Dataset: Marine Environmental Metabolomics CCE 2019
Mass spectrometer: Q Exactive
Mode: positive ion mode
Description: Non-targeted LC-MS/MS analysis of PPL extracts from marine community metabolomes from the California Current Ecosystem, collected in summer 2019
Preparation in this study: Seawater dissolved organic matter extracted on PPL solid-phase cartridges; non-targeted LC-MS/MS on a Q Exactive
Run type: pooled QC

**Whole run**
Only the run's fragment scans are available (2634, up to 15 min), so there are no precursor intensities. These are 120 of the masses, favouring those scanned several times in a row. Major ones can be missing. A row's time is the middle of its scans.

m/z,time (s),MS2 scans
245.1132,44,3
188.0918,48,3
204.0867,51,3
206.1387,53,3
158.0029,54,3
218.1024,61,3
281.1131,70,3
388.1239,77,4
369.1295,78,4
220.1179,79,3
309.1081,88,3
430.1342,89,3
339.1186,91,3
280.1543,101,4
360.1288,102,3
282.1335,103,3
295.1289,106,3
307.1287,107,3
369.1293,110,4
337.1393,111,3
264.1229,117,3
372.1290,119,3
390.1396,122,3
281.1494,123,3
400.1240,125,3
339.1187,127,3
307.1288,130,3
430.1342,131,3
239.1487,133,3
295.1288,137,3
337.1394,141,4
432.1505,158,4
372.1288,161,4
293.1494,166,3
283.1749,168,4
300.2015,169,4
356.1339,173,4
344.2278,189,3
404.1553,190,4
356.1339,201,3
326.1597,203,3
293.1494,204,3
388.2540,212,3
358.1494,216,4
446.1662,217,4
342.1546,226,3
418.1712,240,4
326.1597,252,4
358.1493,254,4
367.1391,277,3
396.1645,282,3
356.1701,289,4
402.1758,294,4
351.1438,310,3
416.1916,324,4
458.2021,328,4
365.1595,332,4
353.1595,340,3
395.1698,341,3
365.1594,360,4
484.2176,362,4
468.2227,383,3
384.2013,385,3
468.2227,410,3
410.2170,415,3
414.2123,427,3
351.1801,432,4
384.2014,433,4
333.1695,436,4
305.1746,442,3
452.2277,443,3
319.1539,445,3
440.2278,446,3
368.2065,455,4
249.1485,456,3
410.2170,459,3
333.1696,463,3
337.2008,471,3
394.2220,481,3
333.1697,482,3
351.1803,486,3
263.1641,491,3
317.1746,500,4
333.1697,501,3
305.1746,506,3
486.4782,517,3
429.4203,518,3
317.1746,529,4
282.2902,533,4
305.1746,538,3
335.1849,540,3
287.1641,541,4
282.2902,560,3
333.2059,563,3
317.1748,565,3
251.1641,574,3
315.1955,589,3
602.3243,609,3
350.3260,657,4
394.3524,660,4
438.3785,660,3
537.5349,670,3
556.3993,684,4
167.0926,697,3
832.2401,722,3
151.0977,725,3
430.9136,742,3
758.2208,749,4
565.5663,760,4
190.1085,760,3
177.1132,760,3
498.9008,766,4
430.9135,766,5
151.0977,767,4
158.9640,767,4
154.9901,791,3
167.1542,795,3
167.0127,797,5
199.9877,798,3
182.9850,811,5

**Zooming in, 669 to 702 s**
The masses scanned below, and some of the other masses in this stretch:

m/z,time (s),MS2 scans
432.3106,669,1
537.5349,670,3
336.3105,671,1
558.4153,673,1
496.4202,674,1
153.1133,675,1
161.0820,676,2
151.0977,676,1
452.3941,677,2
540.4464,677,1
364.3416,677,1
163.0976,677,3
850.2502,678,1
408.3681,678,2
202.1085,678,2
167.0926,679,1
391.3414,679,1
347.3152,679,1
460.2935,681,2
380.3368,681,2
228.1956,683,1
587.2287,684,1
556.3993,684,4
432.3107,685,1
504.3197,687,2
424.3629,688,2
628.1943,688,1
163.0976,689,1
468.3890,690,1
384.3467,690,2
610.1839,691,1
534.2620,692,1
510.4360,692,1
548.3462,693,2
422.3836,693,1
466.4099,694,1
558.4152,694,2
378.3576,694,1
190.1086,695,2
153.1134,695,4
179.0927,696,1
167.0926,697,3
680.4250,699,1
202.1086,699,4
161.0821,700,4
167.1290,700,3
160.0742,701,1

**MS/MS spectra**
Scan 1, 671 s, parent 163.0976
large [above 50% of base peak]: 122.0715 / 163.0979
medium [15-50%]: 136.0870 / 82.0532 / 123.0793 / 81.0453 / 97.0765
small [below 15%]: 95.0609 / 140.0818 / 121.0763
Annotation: The ion is C8H11N4+.
Assigned peaks: 81.0453 C4H5N2+ (C4H6N2 lost); 95.0609 C5H7N2+ (C3H4N2 lost); 97.0765 C5H9N2+ (C3H2N2 lost); 121.0763 C7H9N2+ (CH2N2 lost); 122.0715 C6H8N3+ (C2H3N lost); 123.0793 C6H9N3+•; 136.0870 C7H10N3+ (HCN lost); 163.0979 C8H11N4+ precursor

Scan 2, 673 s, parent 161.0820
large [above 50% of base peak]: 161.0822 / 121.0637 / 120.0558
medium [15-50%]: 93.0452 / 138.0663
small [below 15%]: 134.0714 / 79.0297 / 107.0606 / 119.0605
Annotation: The ion is C8H9N4+.
Assigned peaks: 79.0297 C4H3N2+ (C4H6N2 lost); 93.0452 C5H5N2+ (C3H4N2 lost); 107.0606 C6H7N2+ (C2H2N2 lost); 119.0605 C7H7N2+ (CH2N2 lost); 120.0558 C6H6N3+ (C2H3N lost); 121.0637 C6H7N3+•; 134.0714 C7H8N3+ (HCN lost); 161.0822 C8H9N4+ precursor

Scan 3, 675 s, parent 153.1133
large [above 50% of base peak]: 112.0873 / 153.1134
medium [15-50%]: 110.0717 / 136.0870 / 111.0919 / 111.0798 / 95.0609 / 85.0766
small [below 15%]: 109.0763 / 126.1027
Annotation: The ion is C7H13N4+.
Assigned peaks: 85.0766 C4H9N2+ (C3H4N2 lost); 95.0609 C5H7N2+ (C2H6N2 lost); 109.0763 C6H9N2+ (CH4N2 lost); 110.0717 C5H8N3+ (C2H5N lost); 111.0919 C6H11N2+ (CH2N2 lost); 112.0873 C5H10N3+ (C2H3N lost); 126.1027 C6H12N3+ (HCN lost); 136.0870 C7H10N3+ (NH3 lost); 153.1134 C7H13N4+ precursor

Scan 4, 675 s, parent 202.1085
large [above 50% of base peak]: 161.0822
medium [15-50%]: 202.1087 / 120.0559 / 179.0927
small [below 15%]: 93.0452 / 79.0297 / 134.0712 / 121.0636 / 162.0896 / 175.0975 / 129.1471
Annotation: The ion is C10H12N5+.
Assigned peaks: 79.0297 C4H3N2+ (C6H9N3 lost); 93.0452 C5H5N2+ (C5H7N3 lost); 120.0559 C6H6N3+ (C4H6N2 lost); 134.0712 C7H8N3+ (C3H4N2 lost); 161.0822 C8H9N4+ (C2H3N lost); 175.0975 C9H11N4+ (HCN lost); 202.1087 C10H12N5+ precursor

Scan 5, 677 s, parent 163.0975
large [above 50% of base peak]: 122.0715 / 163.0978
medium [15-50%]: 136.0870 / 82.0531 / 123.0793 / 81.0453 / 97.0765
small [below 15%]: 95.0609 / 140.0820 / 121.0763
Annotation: The ion is C8H11N4+.
Assigned peaks: 81.0453 C4H5N2+ (C4H6N2 lost); 95.0609 C5H7N2+ (C3H4N2 lost); 97.0765 C5H9N2+ (C3H2N2 lost); 121.0763 C7H9N2+ (CH2N2 lost); 122.0715 C6H8N3+ (C2H3N lost); 123.0793 C6H9N3+•; 136.0870 C7H10N3+ (HCN lost); 163.0978 C8H11N4+ precursor

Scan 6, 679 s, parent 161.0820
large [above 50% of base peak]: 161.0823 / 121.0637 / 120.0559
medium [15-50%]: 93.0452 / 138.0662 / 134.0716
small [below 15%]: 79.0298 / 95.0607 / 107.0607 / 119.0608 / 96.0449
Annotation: The ion is C8H9N4+.
Assigned peaks: 79.0298 C4H3N2+ (C4H6N2 lost); 93.0452 C5H5N2+ (C3H4N2 lost); 95.0607 C5H7N2+ (C3H2N2 lost); 107.0607 C6H7N2+ (C2H2N2 lost); 119.0608 C7H7N2+ (CH2N2 lost); 120.0559 C6H6N3+ (C2H3N lost); 121.0637 C6H7N3+•; 134.0716 C7H8N3+ (HCN lost); 161.0823 C8H9N4+ precursor

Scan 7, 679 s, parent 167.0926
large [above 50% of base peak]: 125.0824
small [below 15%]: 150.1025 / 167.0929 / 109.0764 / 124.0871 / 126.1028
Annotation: Likely formula C7H10N4O ([M+H]+, ion C7H11N4O+). Likely class: Organonitrogen compounds.
Candidates for C7H10N4O [M+H]+, with the chance of each: CC(=O)Nc1nc(C)nc(C)n1 (in silico) (0.09); CC(=O)Nc1nnc(C)c(C)n1 (in silico) (0.05); N-(4-amino-2-methylpyrimidin-5-yl)acetamide, CC(=O)Nc1cnc(C)nc1N (0.04); other (0.82)
Assigned peaks: 109.0764 C6H9N2+ (CH2N2O lost); 124.0871 C6H10N3+ (HNCO lost); 125.0824 C5H9N4+ (C2H2O lost); 167.0929 C7H11N4O+ precursor

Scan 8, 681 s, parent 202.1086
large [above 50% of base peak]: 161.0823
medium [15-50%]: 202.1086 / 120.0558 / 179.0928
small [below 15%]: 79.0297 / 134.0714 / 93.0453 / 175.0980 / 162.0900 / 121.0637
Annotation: The ion is C10H12N5+.
Assigned peaks: 79.0297 C4H3N2+ (C6H9N3 lost); 93.0453 C5H5N2+ (C5H7N3 lost); 120.0558 C6H6N3+ (C4H6N2 lost); 134.0714 C7H8N3+ (C3H4N2 lost); 161.0823 C8H9N4+ (C2H3N lost); 175.0980 C9H11N4+ (HCN lost); 202.1086 C10H12N5+ precursor

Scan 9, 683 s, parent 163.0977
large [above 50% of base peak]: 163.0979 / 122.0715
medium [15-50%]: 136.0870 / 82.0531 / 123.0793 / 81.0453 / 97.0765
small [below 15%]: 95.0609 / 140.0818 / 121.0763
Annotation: The ion is C8H11N4+.
Assigned peaks: 81.0453 C4H5N2+ (C4H6N2 lost); 95.0609 C5H7N2+ (C3H4N2 lost); 97.0765 C5H9N2+ (C3H2N2 lost); 121.0763 C7H9N2+ (CH2N2 lost); 122.0715 C6H8N3+ (C2H3N lost); 123.0793 C6H9N3+•; 136.0870 C7H10N3+ (HCN lost); 163.0979 C8H11N4+ precursor

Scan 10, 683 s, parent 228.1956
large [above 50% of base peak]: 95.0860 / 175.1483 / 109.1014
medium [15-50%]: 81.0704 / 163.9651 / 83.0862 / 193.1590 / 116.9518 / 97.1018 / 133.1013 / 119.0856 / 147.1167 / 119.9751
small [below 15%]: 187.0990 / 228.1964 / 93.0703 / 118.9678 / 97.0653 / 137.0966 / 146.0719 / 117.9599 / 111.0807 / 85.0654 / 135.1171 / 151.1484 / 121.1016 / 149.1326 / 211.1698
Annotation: The ion is C13H26NO2+. Likely class: Fatty Acyls.
Assigned peaks: 81.0704 C6H9+ (C7H17NO2 lost); 83.0862 C6H11+ (C7H15NO2 lost); 85.0654 C5H9O+ (C8H17NO lost); 93.0703 C7H9+; 95.0860 C7H11+ (C6H15NO2 lost); 97.0653 C6H9O+ (C7H17NO lost); 97.1018 C7H13+ (C6H13NO2 lost); 109.1014 C8H13+ (C5H13NO2 lost); 111.0807 C7H11O+ (C6H15NO lost); 119.0856 C9H11+; 121.1016 C9H13+; 135.1171 C10H15+; 147.1167 C11H15+; 149.1326 C11H17+; 151.1484 C11H19+ (C2H7NO2 lost); 175.1483 C13H19+ (2 H2O + NH3 lost); 193.1590 C13H21O+ (H2O + NH3 lost); 211.1698 C13H23O2+ (NH3 lost); 228.1964 C13H26NO2+ precursor

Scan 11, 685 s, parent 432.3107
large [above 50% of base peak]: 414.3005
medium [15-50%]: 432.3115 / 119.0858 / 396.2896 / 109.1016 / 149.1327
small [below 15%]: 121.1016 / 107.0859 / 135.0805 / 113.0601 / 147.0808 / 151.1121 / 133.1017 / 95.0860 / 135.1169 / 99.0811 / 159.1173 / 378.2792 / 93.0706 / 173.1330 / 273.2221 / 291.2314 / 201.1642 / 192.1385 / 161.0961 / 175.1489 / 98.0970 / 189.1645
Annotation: The ion is C26H42NO4+.
Assigned peaks: 93.0706 C7H9+; 95.0860 C7H11+; 98.0970 C6H12N+; 99.0811 C6H11O+; 107.0859 C8H11+; 109.1016 C8H13+; 113.0601 C6H9O2+; 119.0858 C9H11+; 121.1016 C9H13+; 135.0805 C9H11O+; 135.1169 C10H15+; 147.0808 C10H11O+; 149.1327 C11H17+; 151.1121 C10H15O+; 159.1173 C12H15+; 161.0961 C11H13O+; 173.1330 C13H17+; 175.1489 C13H19+; 189.1645 C14H21+; 192.1385 C12H18NO+; 201.1642 C15H21+; 273.2221 C19H29O+ (C7H13NO3 lost); 414.3005 C26H40NO3+ (H2O lost); 432.3115 C26H42NO4+ precursor

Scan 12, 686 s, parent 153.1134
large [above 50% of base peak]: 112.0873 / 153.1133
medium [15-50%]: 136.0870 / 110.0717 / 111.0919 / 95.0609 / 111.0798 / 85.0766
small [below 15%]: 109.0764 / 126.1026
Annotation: The ion is C7H13N4+.
Assigned peaks: 85.0766 C4H9N2+ (C3H4N2 lost); 95.0609 C5H7N2+ (C2H6N2 lost); 109.0764 C6H9N2+ (CH4N2 lost); 110.0717 C5H8N3+ (C2H5N lost); 111.0919 C6H11N2+ (CH2N2 lost); 112.0873 C5H10N3+ (C2H3N lost); 126.1026 C6H12N3+ (HCN lost); 136.0870 C7H10N3+ (NH3 lost); 153.1133 C7H13N4+ precursor

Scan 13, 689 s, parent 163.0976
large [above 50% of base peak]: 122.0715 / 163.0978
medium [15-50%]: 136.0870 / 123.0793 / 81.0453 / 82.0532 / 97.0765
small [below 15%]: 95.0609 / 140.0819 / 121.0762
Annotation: The ion is C8H11N4+.
Assigned peaks: 81.0453 C4H5N2+ (C4H6N2 lost); 95.0609 C5H7N2+ (C3H4N2 lost); 97.0765 C5H9N2+ (C3H2N2 lost); 121.0762 C7H9N2+ (CH2N2 lost); 122.0715 C6H8N3+ (C2H3N lost); 123.0793 C6H9N3+•; 136.0870 C7H10N3+ (HCN lost); 163.0978 C8H11N4+ precursor

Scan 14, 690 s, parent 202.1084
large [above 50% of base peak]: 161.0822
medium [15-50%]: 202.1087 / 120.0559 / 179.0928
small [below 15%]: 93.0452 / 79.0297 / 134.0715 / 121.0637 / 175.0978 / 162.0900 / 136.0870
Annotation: The ion is C10H12N5+.
Assigned peaks: 79.0297 C4H3N2+ (C6H9N3 lost); 93.0452 C5H5N2+ (C5H7N3 lost); 120.0559 C6H6N3+ (C4H6N2 lost); 134.0715 C7H8N3+ (C3H4N2 lost); 136.0870 C7H10N3+ (C3H2N2 lost); 161.0822 C8H9N4+ (C2H3N lost); 175.0978 C9H11N4+ (HCN lost); 202.1087 C10H12N5+ precursor

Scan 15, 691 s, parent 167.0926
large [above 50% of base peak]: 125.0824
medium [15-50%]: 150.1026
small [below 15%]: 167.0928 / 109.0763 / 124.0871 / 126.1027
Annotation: Likely formula C7H10N4O ([M+H]+, ion C7H11N4O+). Likely class: Organonitrogen compounds.
Candidates for C7H10N4O [M+H]+, with the chance of each: CC(=O)Nc1nc(C)nc(C)n1 (in silico) (0.06); CC(=O)Nc1nnc(C)c(C)n1 (in silico) (0.05); N-[6-(methylamino)pyrimidin-4-yl]acetamide, CNc1cc(NC(C)=O)ncn1 (0.04); other (0.85)
Assigned peaks: 109.0763 C6H9N2+ (CH2N2O lost); 124.0871 C6H10N3+ (HNCO lost); 125.0824 C5H9N4+ (C2H2O lost); 167.0928 C7H11N4O+ precursor

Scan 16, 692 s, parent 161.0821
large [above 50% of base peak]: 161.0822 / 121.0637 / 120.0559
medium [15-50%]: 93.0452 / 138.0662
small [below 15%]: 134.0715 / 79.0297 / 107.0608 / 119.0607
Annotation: The ion is C8H9N4+.
Assigned peaks: 79.0297 C4H3N2+ (C4H6N2 lost); 93.0452 C5H5N2+ (C3H4N2 lost); 107.0608 C6H7N2+ (C2H2N2 lost); 119.0607 C7H7N2+ (CH2N2 lost); 120.0559 C6H6N3+ (C2H3N lost); 121.0637 C6H7N3+•; 134.0715 C7H8N3+ (HCN lost); 161.0822 C8H9N4+ precursor

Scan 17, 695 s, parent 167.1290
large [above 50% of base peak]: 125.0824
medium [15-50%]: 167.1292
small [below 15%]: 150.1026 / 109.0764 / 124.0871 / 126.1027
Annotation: Likely formula C8H14N4 ([M+H]+, ion C8H15N4+).
Assigned peaks: 109.0764 C6H9N2+ (C2H6N2 lost); 124.0871 C6H10N3+ (C2H5N lost); 125.0824 C5H9N4+ (C3H6 lost); 126.1027 C6H12N3+ (C2H3N lost); 150.1026 C8H12N3+ (NH3 lost); 167.1292 C8H15N4+ precursor

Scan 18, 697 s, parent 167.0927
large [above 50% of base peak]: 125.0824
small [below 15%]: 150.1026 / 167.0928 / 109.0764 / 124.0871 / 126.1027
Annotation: The ion is C7H11N4O+. Likely class: Organonitrogen compounds.
Assigned peaks: 109.0764 C6H9N2+ (CH2N2O lost); 124.0871 C6H10N3+ (HNCO lost); 125.0824 C5H9N4+ (C2H2O lost); 167.0928 C7H11N4O+ precursor

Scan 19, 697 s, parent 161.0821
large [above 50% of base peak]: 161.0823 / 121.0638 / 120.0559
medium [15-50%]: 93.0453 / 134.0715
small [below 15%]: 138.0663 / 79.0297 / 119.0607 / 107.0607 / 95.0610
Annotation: The ion is C8H9N4+.
Assigned peaks: 79.0297 C4H3N2+ (C4H6N2 lost); 93.0453 C5H5N2+ (C3H4N2 lost); 95.0610 C5H7N2+ (C3H2N2 lost); 107.0607 C6H7N2+ (C2H2N2 lost); 119.0607 C7H7N2+ (CH2N2 lost); 120.0559 C6H6N3+ (C2H3N lost); 121.0638 C6H7N3+•; 134.0715 C7H8N3+ (HCN lost); 161.0823 C8H9N4+ precursor

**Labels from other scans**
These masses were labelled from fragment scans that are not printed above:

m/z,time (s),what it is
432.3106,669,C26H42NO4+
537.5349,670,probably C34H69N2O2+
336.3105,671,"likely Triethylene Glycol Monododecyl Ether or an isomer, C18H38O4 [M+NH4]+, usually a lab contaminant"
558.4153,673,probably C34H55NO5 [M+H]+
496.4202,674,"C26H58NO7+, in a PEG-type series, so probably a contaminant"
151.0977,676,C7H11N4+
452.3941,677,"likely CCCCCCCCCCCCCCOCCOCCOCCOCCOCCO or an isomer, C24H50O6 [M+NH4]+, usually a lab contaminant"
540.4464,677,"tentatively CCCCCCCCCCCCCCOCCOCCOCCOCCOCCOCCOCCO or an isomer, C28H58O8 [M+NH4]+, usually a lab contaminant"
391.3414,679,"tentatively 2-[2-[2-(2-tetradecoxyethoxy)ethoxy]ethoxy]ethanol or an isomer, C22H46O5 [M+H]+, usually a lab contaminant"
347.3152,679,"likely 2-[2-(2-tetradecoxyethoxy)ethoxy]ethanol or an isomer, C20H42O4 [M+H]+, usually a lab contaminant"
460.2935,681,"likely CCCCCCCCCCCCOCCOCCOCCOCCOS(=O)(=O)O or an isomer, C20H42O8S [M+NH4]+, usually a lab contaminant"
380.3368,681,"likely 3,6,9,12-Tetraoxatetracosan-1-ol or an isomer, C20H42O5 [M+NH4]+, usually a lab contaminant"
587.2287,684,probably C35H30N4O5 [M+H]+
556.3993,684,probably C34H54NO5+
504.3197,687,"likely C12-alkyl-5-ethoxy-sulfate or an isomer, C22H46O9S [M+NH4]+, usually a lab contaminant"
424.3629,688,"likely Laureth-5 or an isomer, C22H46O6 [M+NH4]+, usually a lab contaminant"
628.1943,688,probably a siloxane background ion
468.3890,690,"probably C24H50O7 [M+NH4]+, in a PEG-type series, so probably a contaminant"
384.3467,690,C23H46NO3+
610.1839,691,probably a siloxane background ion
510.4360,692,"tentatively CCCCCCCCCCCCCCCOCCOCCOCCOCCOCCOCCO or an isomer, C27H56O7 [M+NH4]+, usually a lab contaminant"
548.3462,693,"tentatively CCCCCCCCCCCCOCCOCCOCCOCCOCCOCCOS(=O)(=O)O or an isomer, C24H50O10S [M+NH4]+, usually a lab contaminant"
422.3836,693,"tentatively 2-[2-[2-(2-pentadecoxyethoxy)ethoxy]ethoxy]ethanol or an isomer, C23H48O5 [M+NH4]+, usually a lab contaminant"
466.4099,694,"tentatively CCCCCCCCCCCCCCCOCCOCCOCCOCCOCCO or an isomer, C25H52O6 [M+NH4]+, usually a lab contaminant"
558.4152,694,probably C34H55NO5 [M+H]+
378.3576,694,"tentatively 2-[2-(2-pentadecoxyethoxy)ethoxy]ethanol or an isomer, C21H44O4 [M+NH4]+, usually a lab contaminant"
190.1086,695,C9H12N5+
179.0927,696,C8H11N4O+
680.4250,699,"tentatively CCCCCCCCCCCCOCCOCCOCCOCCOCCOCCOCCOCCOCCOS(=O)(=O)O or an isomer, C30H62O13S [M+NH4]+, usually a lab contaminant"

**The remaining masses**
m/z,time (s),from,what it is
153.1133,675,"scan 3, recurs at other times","C7H13N4+ (perhaps background, or a peak's tail)"
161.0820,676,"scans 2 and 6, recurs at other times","C8H9N4+ (perhaps background, or a peak's tail)"
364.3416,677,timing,"probably [M+NH4]+ of the molecule that gives 347.3152 (likely 2-[2-(2-tetradecoxyethoxy)ethoxy]ethanol or an isomer), usually a lab contaminant"
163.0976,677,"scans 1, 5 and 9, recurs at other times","C8H11N4+ (perhaps background, or a peak's tail)"
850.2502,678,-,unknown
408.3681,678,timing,"probably [M+NH4]+ of the molecule that gives 391.3414 (C22H46O5), usually a lab contaminant"
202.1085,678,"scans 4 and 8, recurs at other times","C10H12N5+ (perhaps background, or a peak's tail)"
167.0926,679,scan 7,probably C7H10N4O [M+H]+
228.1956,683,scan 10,C13H26NO2+
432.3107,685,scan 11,C26H42NO4+
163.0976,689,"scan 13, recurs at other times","C8H11N4+ (perhaps background, or a peak's tail)"
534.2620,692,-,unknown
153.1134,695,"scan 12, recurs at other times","C7H13N4+ (perhaps background, or a peak's tail)"
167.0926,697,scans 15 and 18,probably C7H10N4O [M+H]+
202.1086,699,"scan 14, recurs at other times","C10H12N5+ (perhaps background, or a peak's tail)"
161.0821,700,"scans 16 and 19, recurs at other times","C8H9N4+ (perhaps background, or a peak's tail)"
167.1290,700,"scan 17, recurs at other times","probably C8H14N4 [M+H]+ (perhaps background, or a peak's tail)"
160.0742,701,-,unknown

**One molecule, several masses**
- At 679 s, 2 masses probably come from one molecule, tentatively 2-[2-[2-(2-tetradecoxyethoxy)ethoxy]ethoxy]ethanol or an isomer (C22H46O5), usually a lab contaminant: 391.3414 [M+H]+ and 408.3681 [M+NH4]+.
- At 679 s, 2 masses probably come from one molecule, likely 2-[2-(2-tetradecoxyethoxy)ethoxy]ethanol or an isomer (C20H42O4), usually a lab contaminant: 347.3152 [M+H]+ and 364.3416 [M+NH4]+.